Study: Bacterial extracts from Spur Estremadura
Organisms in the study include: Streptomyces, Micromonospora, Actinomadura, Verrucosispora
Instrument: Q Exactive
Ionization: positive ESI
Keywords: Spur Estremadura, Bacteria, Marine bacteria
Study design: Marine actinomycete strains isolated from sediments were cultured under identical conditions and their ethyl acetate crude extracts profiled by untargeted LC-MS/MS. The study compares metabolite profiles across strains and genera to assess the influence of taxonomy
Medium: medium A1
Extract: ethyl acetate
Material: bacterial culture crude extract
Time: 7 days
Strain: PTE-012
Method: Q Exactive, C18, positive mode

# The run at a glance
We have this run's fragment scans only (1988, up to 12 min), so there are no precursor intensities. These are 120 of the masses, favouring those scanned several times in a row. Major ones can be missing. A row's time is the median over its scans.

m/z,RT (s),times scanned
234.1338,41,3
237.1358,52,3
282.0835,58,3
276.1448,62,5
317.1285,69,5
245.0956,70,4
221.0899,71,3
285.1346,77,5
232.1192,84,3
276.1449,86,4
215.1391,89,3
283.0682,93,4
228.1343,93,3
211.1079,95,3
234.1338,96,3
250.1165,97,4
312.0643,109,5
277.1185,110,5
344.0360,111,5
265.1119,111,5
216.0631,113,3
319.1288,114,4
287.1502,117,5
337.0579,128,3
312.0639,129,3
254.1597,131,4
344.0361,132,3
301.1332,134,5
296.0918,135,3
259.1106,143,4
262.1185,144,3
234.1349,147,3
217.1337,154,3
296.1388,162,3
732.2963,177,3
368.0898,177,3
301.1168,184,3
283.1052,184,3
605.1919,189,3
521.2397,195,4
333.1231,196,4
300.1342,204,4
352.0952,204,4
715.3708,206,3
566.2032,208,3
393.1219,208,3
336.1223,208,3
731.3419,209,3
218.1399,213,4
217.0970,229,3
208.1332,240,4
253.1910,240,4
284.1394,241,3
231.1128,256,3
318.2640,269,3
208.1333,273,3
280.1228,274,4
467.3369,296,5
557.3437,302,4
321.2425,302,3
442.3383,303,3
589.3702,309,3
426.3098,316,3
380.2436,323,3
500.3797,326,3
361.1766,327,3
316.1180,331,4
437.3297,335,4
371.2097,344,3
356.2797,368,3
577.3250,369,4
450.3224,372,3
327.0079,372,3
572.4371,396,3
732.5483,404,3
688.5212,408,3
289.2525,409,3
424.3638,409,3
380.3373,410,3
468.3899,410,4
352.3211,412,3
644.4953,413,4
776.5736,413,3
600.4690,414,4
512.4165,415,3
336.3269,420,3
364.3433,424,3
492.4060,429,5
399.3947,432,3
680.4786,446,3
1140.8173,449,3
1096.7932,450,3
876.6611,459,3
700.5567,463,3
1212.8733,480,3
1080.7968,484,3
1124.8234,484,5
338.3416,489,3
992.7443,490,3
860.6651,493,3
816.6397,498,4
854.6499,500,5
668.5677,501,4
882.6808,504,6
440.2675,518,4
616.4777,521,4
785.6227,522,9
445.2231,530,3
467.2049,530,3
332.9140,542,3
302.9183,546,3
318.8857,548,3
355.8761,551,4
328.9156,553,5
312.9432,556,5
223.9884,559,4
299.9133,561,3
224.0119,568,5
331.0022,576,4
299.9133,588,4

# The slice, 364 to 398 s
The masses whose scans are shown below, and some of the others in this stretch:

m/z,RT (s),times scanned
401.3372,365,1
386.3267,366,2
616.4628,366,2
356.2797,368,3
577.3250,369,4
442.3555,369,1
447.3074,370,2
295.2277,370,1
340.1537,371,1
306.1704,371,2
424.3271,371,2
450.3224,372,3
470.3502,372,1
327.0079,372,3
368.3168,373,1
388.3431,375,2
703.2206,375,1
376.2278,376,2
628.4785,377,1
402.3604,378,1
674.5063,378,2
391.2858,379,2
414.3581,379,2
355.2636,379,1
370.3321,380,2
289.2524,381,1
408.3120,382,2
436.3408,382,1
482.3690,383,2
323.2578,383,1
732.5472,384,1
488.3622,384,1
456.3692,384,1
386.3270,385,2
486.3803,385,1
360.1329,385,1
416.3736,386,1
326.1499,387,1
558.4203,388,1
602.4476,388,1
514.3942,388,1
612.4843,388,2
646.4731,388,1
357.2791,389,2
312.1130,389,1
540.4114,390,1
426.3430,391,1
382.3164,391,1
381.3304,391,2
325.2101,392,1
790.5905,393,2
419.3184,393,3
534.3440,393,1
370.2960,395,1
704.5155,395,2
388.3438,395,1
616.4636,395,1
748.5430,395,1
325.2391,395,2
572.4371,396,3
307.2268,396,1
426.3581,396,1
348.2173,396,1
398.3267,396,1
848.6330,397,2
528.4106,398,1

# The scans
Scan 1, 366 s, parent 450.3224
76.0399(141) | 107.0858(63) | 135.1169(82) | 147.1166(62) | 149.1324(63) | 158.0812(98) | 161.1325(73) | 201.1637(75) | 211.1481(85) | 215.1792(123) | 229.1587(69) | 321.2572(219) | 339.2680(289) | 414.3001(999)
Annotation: Glycoursodeoxycholic acid, CC(CCC(=O)NCC(=O)O)C1CCC2C3C(O)CC4CC(O)CCC4(C)C3CCC12C or a close isomer (C26H43NO5, [M+H]+). (p = 0.98). Class: Steroids and steroid derivatives.
Peak assignments: 76.0399 C2H6NO2+; 107.0858 C8H11+; 135.1169 C10H15+; 147.1166 C11H15+; 149.1324 C11H17+; 158.0812 C7H12NO3+; 161.1325 C12H17+; 201.1637 C15H21+; 211.1481 C16H19+; 215.1792 C16H23+; 229.1587 C16H21O+; 321.2572 C24H33+; 339.2680 C24H35O+; 414.3001 C26H40NO3+

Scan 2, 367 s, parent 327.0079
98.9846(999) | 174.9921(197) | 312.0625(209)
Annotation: Ion formula probably C9H19Cl3O4P+.

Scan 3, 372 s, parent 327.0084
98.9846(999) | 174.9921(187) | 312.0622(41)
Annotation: Ion formula probably C9H19Cl3O4P+.

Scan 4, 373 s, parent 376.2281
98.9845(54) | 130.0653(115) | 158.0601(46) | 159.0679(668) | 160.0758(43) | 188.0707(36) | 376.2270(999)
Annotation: Ion C25H30NO2+, likely [M+H]+ of C25H29NO2; structure open. (p = 0.75).
Peak assignments: 130.0653 C9H8N+; 158.0601 C10H8NO+; 159.0679 C10H9NO+•; 160.0758 C10H10NO+; 188.0707 C11H10NO2+; 376.2270 C25H30NO2+ (precursor)

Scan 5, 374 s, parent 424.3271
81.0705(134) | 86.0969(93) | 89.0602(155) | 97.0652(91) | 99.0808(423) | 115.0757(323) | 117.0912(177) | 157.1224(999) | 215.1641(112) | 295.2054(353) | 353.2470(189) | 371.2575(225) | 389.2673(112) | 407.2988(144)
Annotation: Tentatively C=CCOCC(C)OCC(C)OCC(C)OCC(C)OCC(C)OCC(C)O (C21H42O7, [M+NH4]+). (p = 0.53). Class: Organooxygen compounds. A better scan would help confirm this.
Candidates for C21H42O7 [M+NH4]+, with the chance of each: C=CCOCC(C)OCC(C)OCC(C)OCC(C)OCC(C)OCC(C)O (53%); none of these (47%)
Peak assignments: 81.0705 C6H9+; 89.0602 C4H9O2+; 97.0652 C6H9O+; 99.0808 C6H11O+; 115.0757 C6H11O2+; 117.0912 C6H13O2+; 157.1224 C9H17O2+; 215.1641 C12H23O3+; 407.2988 C21H43O7+

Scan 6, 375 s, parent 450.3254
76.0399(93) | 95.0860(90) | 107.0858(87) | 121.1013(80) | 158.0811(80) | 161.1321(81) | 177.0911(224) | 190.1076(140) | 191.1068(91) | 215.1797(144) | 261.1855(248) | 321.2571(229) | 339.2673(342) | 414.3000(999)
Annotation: Low-mass fragments fit 161.1321 C12H17+, 121.1013 C9H13+, 107.0858 C8H11+, 95.0860 C7H11+, 76.0399 C2H6NO2+.

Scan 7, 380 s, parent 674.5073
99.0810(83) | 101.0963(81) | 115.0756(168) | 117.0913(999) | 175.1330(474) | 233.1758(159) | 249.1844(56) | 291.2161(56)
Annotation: Likely PPG (11), CC(O)COC(C)COC(C)COC(C)COC(C)COC(C)COC(C)COC(C)COC(C)COC(C)COC(C)CO (C33H68O12, [M+NH4]+). (p = 0.70). Class: Organooxygen compounds.
Candidates for C33H68O12 [M+NH4]+, with the chance of each: PPG (11), CC(O)COC(C)COC(C)COC(C)COC(C)COC(C)COC(C)COC(C)COC(C)COC(C)COC(C)CO (70%); none of these (30%)
Peak assignments: 99.0810 C6H11O+; 101.0963 C6H13O+; 115.0756 C6H11O2+; 117.0913 C6H13O2+; 175.1330 C9H19O3+; 233.1758 C12H25O4+; 249.1844 C16H25O2+; 291.2161 C15H31O5+

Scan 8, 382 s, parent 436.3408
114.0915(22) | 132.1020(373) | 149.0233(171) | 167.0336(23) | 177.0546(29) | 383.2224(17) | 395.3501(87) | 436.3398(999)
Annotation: The ion is C26H46NO4+. A better scan would help confirm this. (p = 0.90).
Peak assignments: 149.0233 C8H5O3+; 167.0336 C8H7O4+; 177.0546 C10H9O3+; 436.3398 C26H46NO4+ (precursor)

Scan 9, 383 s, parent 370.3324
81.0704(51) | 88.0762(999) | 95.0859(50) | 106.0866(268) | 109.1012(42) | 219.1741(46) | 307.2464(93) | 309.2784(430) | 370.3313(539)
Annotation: Likely the lipid FA 18:1 amide of diethanolamine (C22H43NO3, [M+H]+). (p = 0.82).
Peak assignments: 81.0704 C6H9+; 88.0762 C4H10NO+; 95.0859 C7H11+; 106.0866 C4H12NO2+; 109.1012 C8H13+; 309.2784 C20H37O2+; 370.3313 C22H44NO3+ (precursor)

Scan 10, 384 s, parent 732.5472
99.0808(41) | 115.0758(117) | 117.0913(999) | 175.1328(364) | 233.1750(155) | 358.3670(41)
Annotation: Likely PPG (12), CC(O)COC(C)COC(C)COC(C)COC(C)COC(C)COC(C)COC(C)COC(C)COC(C)COC(C)COC(C)CO (C36H74O13, [M+NH4]+). (p = 0.89). Class: Organooxygen compounds.
Candidates for C36H74O13 [M+NH4]+, with the chance of each: PPG (12), CC(O)COC(C)COC(C)COC(C)COC(C)COC(C)COC(C)COC(C)COC(C)COC(C)COC(C)COC(C)CO (89%); none of these (11%)
Peak assignments: 99.0808 C6H11O+; 115.0758 C6H11O2+; 117.0913 C6H13O2+; 175.1328 C9H19O3+; 233.1750 C12H25O4+; 358.3670 C22H48NO2+

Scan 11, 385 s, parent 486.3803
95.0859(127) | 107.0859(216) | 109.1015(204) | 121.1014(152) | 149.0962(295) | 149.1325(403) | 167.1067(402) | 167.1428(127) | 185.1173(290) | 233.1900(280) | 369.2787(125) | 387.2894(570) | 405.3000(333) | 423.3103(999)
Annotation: Ranked ion formulas (unconfirmed): C27H52NO6+ 0.68. If C27H52NO6+: assigned product ions: 423.3103 C25H43O5+, 405.3000 C25H41O4+, 387.2894 C25H39O3+, 369.2787 C25H37O2+, 233.1900 C16H25O+, 185.1173 C10H17O3+, 167.1428 C11H19O+, 167.1067 C10H15O2+, 149.1325 C11H17+, 149.0962 C10H13O+, 121.1014 C9H13+, 109.1015 C8H13+, 107.0859 C8H11+, 95.0859 C7H11+.

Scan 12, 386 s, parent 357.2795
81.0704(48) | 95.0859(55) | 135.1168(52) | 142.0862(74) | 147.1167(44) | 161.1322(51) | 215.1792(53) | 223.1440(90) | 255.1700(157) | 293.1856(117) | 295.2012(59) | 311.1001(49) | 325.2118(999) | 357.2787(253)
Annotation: Ion formula probably C24H37O2+. Much of the strong signal is not assigned to this ion.

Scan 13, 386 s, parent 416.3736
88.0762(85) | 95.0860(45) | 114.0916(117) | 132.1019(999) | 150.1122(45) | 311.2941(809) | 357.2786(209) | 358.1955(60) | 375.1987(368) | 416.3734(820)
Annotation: Tentatively CCCCCCCCCCCCCCCCCC(=O)OCCN(CCO)CCO or a related isomer (C24H49NO4, [M+H]+). (p = 0.60). Class: Fatty Acyls.
Peak assignments: 88.0762 C4H10NO+; 95.0860 C7H11+; 114.0916 C6H12NO+; 132.1019 C6H14NO2+; 150.1122 C6H16NO3+; 311.2941 C20H39O2+; 416.3734 C24H50NO4+ (precursor)

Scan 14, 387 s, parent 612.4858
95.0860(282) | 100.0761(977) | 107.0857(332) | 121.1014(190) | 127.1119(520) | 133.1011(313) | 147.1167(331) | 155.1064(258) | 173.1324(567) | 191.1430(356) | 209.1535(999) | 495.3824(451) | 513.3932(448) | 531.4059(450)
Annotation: Low-mass fragments fit 173.1324 C13H17+, 147.1167 C11H15+, 133.1011 C10H13+, 121.1014 C9H13+, 107.0857 C8H11+, 100.0761 C5H10NO+, 95.0860 C7H11+. Ranked ion formulas (unconfirmed): C35H66NO7+ 0.27.

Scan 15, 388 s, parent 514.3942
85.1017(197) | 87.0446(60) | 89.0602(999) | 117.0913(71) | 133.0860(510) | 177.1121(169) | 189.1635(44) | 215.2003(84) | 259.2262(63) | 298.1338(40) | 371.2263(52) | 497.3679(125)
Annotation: Tentatively CCCCCCCCCOCCOCCOCCOCCOCCOCCOCCOCCO (C25H52O9, [M+NH4]+). (p = 0.65). Class: Organooxygen compounds.
Candidates for C25H52O9 [M+NH4]+, with the chance of each: CCCCCCCCCOCCOCCOCCOCCOCCOCCOCCOCCO (65%); none of these (35%)
Peak assignments: 85.1017 C6H13+; 87.0446 C4H7O2+; 89.0602 C4H9O2+; 117.0913 C6H13O2+; 133.0860 C6H13O3+; 177.1121 C8H17O4+; 189.1635 C14H21+; 215.2003 C13H27O2+; 259.2262 C15H31O3+; 371.2263 C16H35O9+; 497.3679 C25H53O9+

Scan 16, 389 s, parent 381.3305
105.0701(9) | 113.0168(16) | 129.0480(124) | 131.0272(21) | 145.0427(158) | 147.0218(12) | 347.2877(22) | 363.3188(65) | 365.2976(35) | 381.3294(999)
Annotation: Mass differences fit H2O to 363.3188. Low-mass fragments fit 105.0701 C8H9+.

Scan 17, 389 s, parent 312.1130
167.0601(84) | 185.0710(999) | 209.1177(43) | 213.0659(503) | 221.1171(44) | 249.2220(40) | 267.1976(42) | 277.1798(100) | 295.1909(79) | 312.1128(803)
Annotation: Not annotated.

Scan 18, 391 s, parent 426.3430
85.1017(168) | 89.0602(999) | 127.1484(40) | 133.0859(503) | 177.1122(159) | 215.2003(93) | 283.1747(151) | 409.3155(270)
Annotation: Tentatively CCCCCCCCCOCCOCCOCCOCCOCCOCCO (C21H44O7, [M+NH4]+). (p = 0.66). Class: Organooxygen compounds.
Candidates for C21H44O7 [M+NH4]+, with the chance of each: CCCCCCCCCOCCOCCOCCOCCOCCOCCO (66%); none of these (34%)
Peak assignments: 85.1017 C6H13+; 89.0602 C4H9O2+; 127.1484 C9H19+; 133.0859 C6H13O3+; 177.1122 C8H17O4+; 215.2003 C13H27O2+; 283.1747 C12H27O7+; 409.3155 C21H45O7+

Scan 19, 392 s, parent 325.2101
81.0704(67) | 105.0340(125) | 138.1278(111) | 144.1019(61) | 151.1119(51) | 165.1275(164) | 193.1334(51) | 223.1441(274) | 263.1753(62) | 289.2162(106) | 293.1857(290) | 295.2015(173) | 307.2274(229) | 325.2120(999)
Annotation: Ion formula probably C17H29N2O4+. A better scan would help confirm this. (p = 0.51).
Peak assignments: 81.0704 C6H9+; 105.0340 C7H5O+; 138.1278 C9H16N+; 144.1019 C7H14NO2+; 151.1119 C10H15O+; 165.1275 C11H17O+; 193.1334 C11H17N2O+; 223.1441 C12H19N2O2+; 263.1753 C15H23N2O2+; 293.1857 C16H25N2O3+; 295.2015 C16H27N2O3+; 325.2120 C17H29N2O4+ (precursor)

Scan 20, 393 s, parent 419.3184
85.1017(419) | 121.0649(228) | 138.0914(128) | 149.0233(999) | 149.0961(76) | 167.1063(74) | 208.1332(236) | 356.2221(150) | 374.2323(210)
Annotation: Ion C26H43O4+, likely [M+H]+ of C26H42O4; structure open. (p = 0.90). Class: Benzene and substituted derivatives.
Peak assignments: 85.1017 C6H13+; 121.0649 C8H9O+; 149.0233 C8H5O3+; 149.0961 C10H13O+; 167.1063 C10H15O2+

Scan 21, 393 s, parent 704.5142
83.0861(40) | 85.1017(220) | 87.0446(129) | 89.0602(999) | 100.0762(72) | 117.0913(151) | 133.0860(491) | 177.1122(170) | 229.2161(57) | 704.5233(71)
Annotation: Tentatively CCCCCCCCCCOCCOCCOCCOCCOCCOCCOCCOCCOCCOCCOCCOCCO or a related isomer (C34H70O13, [M+NH4]+). (p = 0.53). Class: Organooxygen compounds.
Peak assignments: 83.0861 C6H11+; 85.1017 C6H13+; 87.0446 C4H7O2+; 89.0602 C4H9O2+; 117.0913 C6H13O2+; 133.0860 C6H13O3+; 177.1122 C8H17O4+; 229.2161 C14H29O2+; 704.5233 C34H74NO13+ (precursor)

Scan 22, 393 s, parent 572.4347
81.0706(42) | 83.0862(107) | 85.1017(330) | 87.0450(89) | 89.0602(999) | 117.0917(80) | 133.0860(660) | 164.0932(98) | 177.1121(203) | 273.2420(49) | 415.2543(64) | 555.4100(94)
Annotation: Tentatively CCCCCCCCCCOCCOCCOCCOCCOCCOCCOCCOCCOCCO or a related isomer (C28H58O10, [M+NH4]+). (p = 0.55). Class: Organooxygen compounds.
Peak assignments: 81.0706 C6H9+; 83.0862 C6H11+; 85.1017 C6H13+; 87.0450 C4H7O2+; 89.0602 C4H9O2+; 117.0917 C6H13O2+; 133.0860 C6H13O3+; 177.1121 C8H17O4+; 273.2420 C16H33O3+; 415.2543 C18H39O10+; 555.4100 C28H59O10+

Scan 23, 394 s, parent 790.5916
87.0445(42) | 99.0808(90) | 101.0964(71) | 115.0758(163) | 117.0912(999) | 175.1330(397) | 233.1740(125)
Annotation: Likely CC(O)COC(C)COC(C)COC(C)COC(C)COC(C)COC(C)COC(C)COC(C)COC(C)COC(C)COC(C)COC(C)CO (C39H80O14, [M+NH4]+). (p = 0.76). Class: Organooxygen compounds.
Candidates for C39H80O14 [M+NH4]+, with the chance of each: CC(O)COC(C)COC(C)COC(C)COC(C)COC(C)COC(C)COC(C)COC(C)COC(C)COC(C)COC(C)COC(C)CO (76%); none of these (24%)
Peak assignments: 87.0445 C4H7O2+; 99.0808 C6H11O+; 101.0964 C6H13O+; 115.0758 C6H11O2+; 117.0912 C6H13O2+; 175.1330 C9H19O3+; 233.1740 C12H25O4+

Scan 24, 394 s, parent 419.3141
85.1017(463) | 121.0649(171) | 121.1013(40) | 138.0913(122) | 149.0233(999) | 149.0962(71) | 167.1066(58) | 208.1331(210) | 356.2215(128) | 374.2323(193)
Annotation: Ion C26H43O4+, likely [M+H]+ of C26H42O4; structure open. (p = 0.91). Class: Benzene and substituted derivatives.
Peak assignments: 85.1017 C6H13+; 121.0649 C8H9O+; 121.1013 C9H13+; 149.0233 C8H5O3+; 149.0962 C10H13O+; 167.1066 C10H15O2+

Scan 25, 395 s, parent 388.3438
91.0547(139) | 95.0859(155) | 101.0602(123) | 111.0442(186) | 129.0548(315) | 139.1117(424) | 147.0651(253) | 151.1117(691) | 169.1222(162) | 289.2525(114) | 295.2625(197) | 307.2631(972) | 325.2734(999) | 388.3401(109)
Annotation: Ranked ion formulas (unconfirmed): C22H46NO4+ 0.51. The first would be C22H42O4 as [M+NH4]+. If C22H46NO4+: assigned ions: 325.2734 C20H37O3+, 307.2631 C20H35O2+, 295.2625 C19H35O2+, 289.2525 C20H33O+, 169.1222 C10H17O2+, 151.1117 C10H15O+, 147.0651 C6H11O4+, 139.1117 C9H15O+, 129.0548 C6H9O3+, 111.0442 C6H7O2+, 101.0602 C5H9O2+, 95.0859 C7H11+, 91.0547 C7H7+.

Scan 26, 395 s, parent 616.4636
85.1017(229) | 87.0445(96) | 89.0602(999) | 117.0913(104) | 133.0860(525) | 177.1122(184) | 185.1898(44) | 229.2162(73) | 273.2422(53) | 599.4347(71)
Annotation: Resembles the [M+NH4]+ spectrum of Polidocanol (CCCCCCCCCCCCOCCOCCOCCOCCOCCOCCOCCOCCOCCO, m/z 600.4681); the precursor differs by +O. (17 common, 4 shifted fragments) So [M+NH4]+ of C30H62O11. Reads as an extra oxygen (hydroxylated or oxidized form). The link is tentative.
Peak assignments: 85.1017 C6H13+; 87.0445 C4H7O2+; 89.0602 C4H9O2+; 117.0913 C6H13O2+; 133.0860 C6H13O3+; 177.1122 C8H17O4+; 185.1898 C12H25O+; 229.2162 C14H29O2+; 273.2422 C16H33O3+; 599.4347 C30H63O11+

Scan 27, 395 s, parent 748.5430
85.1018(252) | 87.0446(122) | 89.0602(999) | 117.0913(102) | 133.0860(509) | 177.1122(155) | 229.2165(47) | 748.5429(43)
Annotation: Tentatively CCCCCCCCCCOCCOCCOCCOCCOCCOCCOCCOCCOCCOCCOCCOCCOCCO or a related isomer (C36H74O14, [M+NH4]+). (p = 0.58). Class: Organooxygen compounds.
Peak assignments: 85.1018 C6H13+; 87.0446 C4H7O2+; 89.0602 C4H9O2+; 117.0913 C6H13O2+; 133.0860 C6H13O3+; 177.1122 C8H17O4+; 229.2165 C14H29O2+; 748.5429 C36H78NO14+ (precursor)

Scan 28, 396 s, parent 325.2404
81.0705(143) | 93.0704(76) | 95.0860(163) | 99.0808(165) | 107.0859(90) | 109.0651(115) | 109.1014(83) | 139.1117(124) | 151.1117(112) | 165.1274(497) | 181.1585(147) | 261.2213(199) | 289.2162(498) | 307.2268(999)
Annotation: Low-mass fragments fit 109.1014 C8H13+, 109.0651 C7H9O+, 107.0859 C8H11+, 99.0808 C6H11O+, 95.0860 C7H11+, 93.0704 C7H9+, 81.0705 C6H9+.

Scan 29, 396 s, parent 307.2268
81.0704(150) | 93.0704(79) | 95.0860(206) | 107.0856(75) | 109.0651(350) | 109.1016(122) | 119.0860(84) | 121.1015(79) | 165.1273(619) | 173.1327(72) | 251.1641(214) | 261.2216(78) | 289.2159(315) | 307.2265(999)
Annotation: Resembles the [M+H-2H2O]+ spectrum of FA 18:2;O3 (m/z 293.2111); the precursor differs by +CH2. (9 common, 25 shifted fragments) Ion formula C19H31O3+. The scaffold is a hypothesis.
Peak assignments: 81.0704 C6H9+; 93.0704 C7H9+; 95.0860 C7H11+; 107.0856 C8H11+; 109.0651 C7H9O+; 109.1016 C8H13+; 119.0860 C9H11+; 121.1015 C9H13+; 165.1273 C11H17O+; 173.1327 C13H17+; 261.2216 C18H29O+; 289.2159 C19H29O2+; 307.2265 C19H31O3+ (precursor)

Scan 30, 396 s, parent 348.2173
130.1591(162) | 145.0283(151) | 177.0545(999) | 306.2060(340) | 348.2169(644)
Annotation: The ion is C20H30NO4+. (p = 1.00). Class: Cinnamic acids and derivatives.
Peak assignments: 130.1591 C8H20N+; 145.0283 C9H5O2+; 177.0545 C10H9O3+; 306.2060 C18H28NO3+; 348.2169 C20H30NO4+ (precursor)

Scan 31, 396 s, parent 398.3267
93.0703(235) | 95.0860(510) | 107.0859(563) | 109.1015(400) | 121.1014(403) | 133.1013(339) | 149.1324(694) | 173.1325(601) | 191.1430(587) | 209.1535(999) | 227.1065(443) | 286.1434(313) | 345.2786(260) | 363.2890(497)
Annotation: Ion C23H44NO4+, likely [M+NH4]+ of C23H40O4; structure open. (p = 0.78).
Peak assignments: 93.0703 C7H9+; 95.0860 C7H11+; 107.0859 C8H11+; 109.1015 C8H13+; 121.1014 C9H13+; 133.1013 C10H13+; 149.1324 C11H17+; 173.1325 C13H17+; 191.1430 C13H19O+; 209.1535 C13H21O2+; 345.2786 C23H37O2+; 363.2890 C23H39O3+

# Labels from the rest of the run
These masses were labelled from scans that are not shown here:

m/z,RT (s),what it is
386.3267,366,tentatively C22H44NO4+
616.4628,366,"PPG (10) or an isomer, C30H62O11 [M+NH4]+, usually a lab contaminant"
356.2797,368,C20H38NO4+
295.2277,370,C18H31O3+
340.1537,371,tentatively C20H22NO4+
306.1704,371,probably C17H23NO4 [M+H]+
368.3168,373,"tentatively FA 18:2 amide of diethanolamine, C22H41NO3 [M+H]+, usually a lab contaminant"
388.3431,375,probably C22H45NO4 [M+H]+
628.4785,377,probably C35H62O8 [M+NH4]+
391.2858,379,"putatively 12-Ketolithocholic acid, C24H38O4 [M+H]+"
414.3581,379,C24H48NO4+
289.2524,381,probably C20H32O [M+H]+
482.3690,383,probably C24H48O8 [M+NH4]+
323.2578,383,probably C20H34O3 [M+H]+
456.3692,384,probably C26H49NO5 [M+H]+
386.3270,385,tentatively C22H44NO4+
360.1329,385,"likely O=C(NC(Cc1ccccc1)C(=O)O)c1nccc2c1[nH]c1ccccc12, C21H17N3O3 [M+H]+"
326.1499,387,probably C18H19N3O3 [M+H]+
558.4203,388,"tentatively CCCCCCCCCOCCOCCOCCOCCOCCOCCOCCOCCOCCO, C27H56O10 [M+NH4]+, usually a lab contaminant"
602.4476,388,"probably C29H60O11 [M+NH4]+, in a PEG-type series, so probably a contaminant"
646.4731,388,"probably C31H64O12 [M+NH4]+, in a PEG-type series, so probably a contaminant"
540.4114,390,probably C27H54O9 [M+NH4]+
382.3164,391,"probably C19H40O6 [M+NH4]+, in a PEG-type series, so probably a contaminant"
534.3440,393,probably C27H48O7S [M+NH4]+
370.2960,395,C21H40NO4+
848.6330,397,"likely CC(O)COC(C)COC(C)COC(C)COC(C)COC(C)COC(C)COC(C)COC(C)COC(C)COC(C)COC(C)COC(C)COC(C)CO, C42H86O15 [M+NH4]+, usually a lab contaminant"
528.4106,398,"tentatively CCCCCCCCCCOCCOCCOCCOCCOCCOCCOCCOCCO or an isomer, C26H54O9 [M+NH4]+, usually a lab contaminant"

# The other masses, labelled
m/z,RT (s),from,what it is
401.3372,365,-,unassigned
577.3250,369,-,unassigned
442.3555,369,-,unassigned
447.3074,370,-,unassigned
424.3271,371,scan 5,"tentatively C=CCOCC(C)OCC(C)OCC(C)OCC(C)OCC(C)OCC(C)O, C21H42O7 [M+NH4]+, usually a lab contaminant"
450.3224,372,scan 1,"Glycoursodeoxycholic acid or an isomer, C26H43NO5 [M+H]+"
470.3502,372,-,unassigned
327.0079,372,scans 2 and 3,tentatively C9H19Cl3O4P+
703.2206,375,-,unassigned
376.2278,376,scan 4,probably C25H29NO2 [M+H]+
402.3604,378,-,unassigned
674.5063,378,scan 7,"likely PPG (11), C33H68O12 [M+NH4]+, usually a lab contaminant"
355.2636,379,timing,probably [M+H-2H2O]+ of the molecule that gives 391.2858 (putatively 12-Ketolithocholic acid)
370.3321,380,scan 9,"likely FA 18:1 amide of diethanolamine, C22H43NO3 [M+H]+, usually a lab contaminant"
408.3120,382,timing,probably [M+NH4]+ of the molecule that gives 391.2858 (putatively 12-Ketolithocholic acid)
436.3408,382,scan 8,probably C26H46NO4+
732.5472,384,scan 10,"likely PPG (12), C36H74O13 [M+NH4]+, usually a lab contaminant"
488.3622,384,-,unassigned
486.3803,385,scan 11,unassigned
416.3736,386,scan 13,"tentatively CCCCCCCCCCCCCCCCCC(=O)OCCN(CCO)CCO or an isomer, C24H49NO4 [M+H]+, usually a lab contaminant"
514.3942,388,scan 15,"tentatively CCCCCCCCCOCCOCCOCCOCCOCCOCCOCCOCCO, C25H52O9 [M+NH4]+, usually a lab contaminant"
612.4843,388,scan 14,unassigned
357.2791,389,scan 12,tentatively C24H37O2+ (the spectrum may be mixed)
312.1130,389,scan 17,unassigned
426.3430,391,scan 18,"tentatively CCCCCCCCCOCCOCCOCCOCCOCCOCCO, C21H44O7 [M+NH4]+, usually a lab contaminant"
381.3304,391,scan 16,unassigned
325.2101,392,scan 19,tentatively C17H29N2O4+
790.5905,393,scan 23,"likely CC(O)COC(C)COC(C)COC(C)COC(C)COC(C)COC(C)COC(C)COC(C)COC(C)COC(C)COC(C)COC(C)CO, C39H80O14 [M+NH4]+, usually a lab contaminant"
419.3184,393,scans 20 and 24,probably C26H42O4 [M+H]+
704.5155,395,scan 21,"tentatively CCCCCCCCCCOCCOCCOCCOCCOCCOCCOCCOCCOCCOCCOCCOCCO or an isomer, C34H70O13 [M+NH4]+, usually a lab contaminant"
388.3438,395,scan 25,unassigned
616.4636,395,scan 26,"probably C30H62O11 [M+NH4]+, in a PEG-type series, so probably a contaminant"
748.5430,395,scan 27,"tentatively CCCCCCCCCCOCCOCCOCCOCCOCCOCCOCCOCCOCCOCCOCCOCCOCCO or an isomer, C36H74O14 [M+NH4]+, usually a lab contaminant"
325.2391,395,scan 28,unassigned
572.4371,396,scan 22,"tentatively CCCCCCCCCCOCCOCCOCCOCCOCCOCCOCCOCCOCCO or an isomer, C28H58O10 [M+NH4]+, usually a lab contaminant"
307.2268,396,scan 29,C19H31O3+
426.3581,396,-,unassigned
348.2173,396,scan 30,C20H30NO4+
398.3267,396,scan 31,probably C23H40O4 [M+NH4]+

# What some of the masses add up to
- At 379 s, 3 masses probably come from one molecule, putatively 12-Ketolithocholic acid (C24H38O4): 391.2858 [M+H]+, 408.3120 [M+NH4]+ and 355.2636 [M+H-2H2O]+.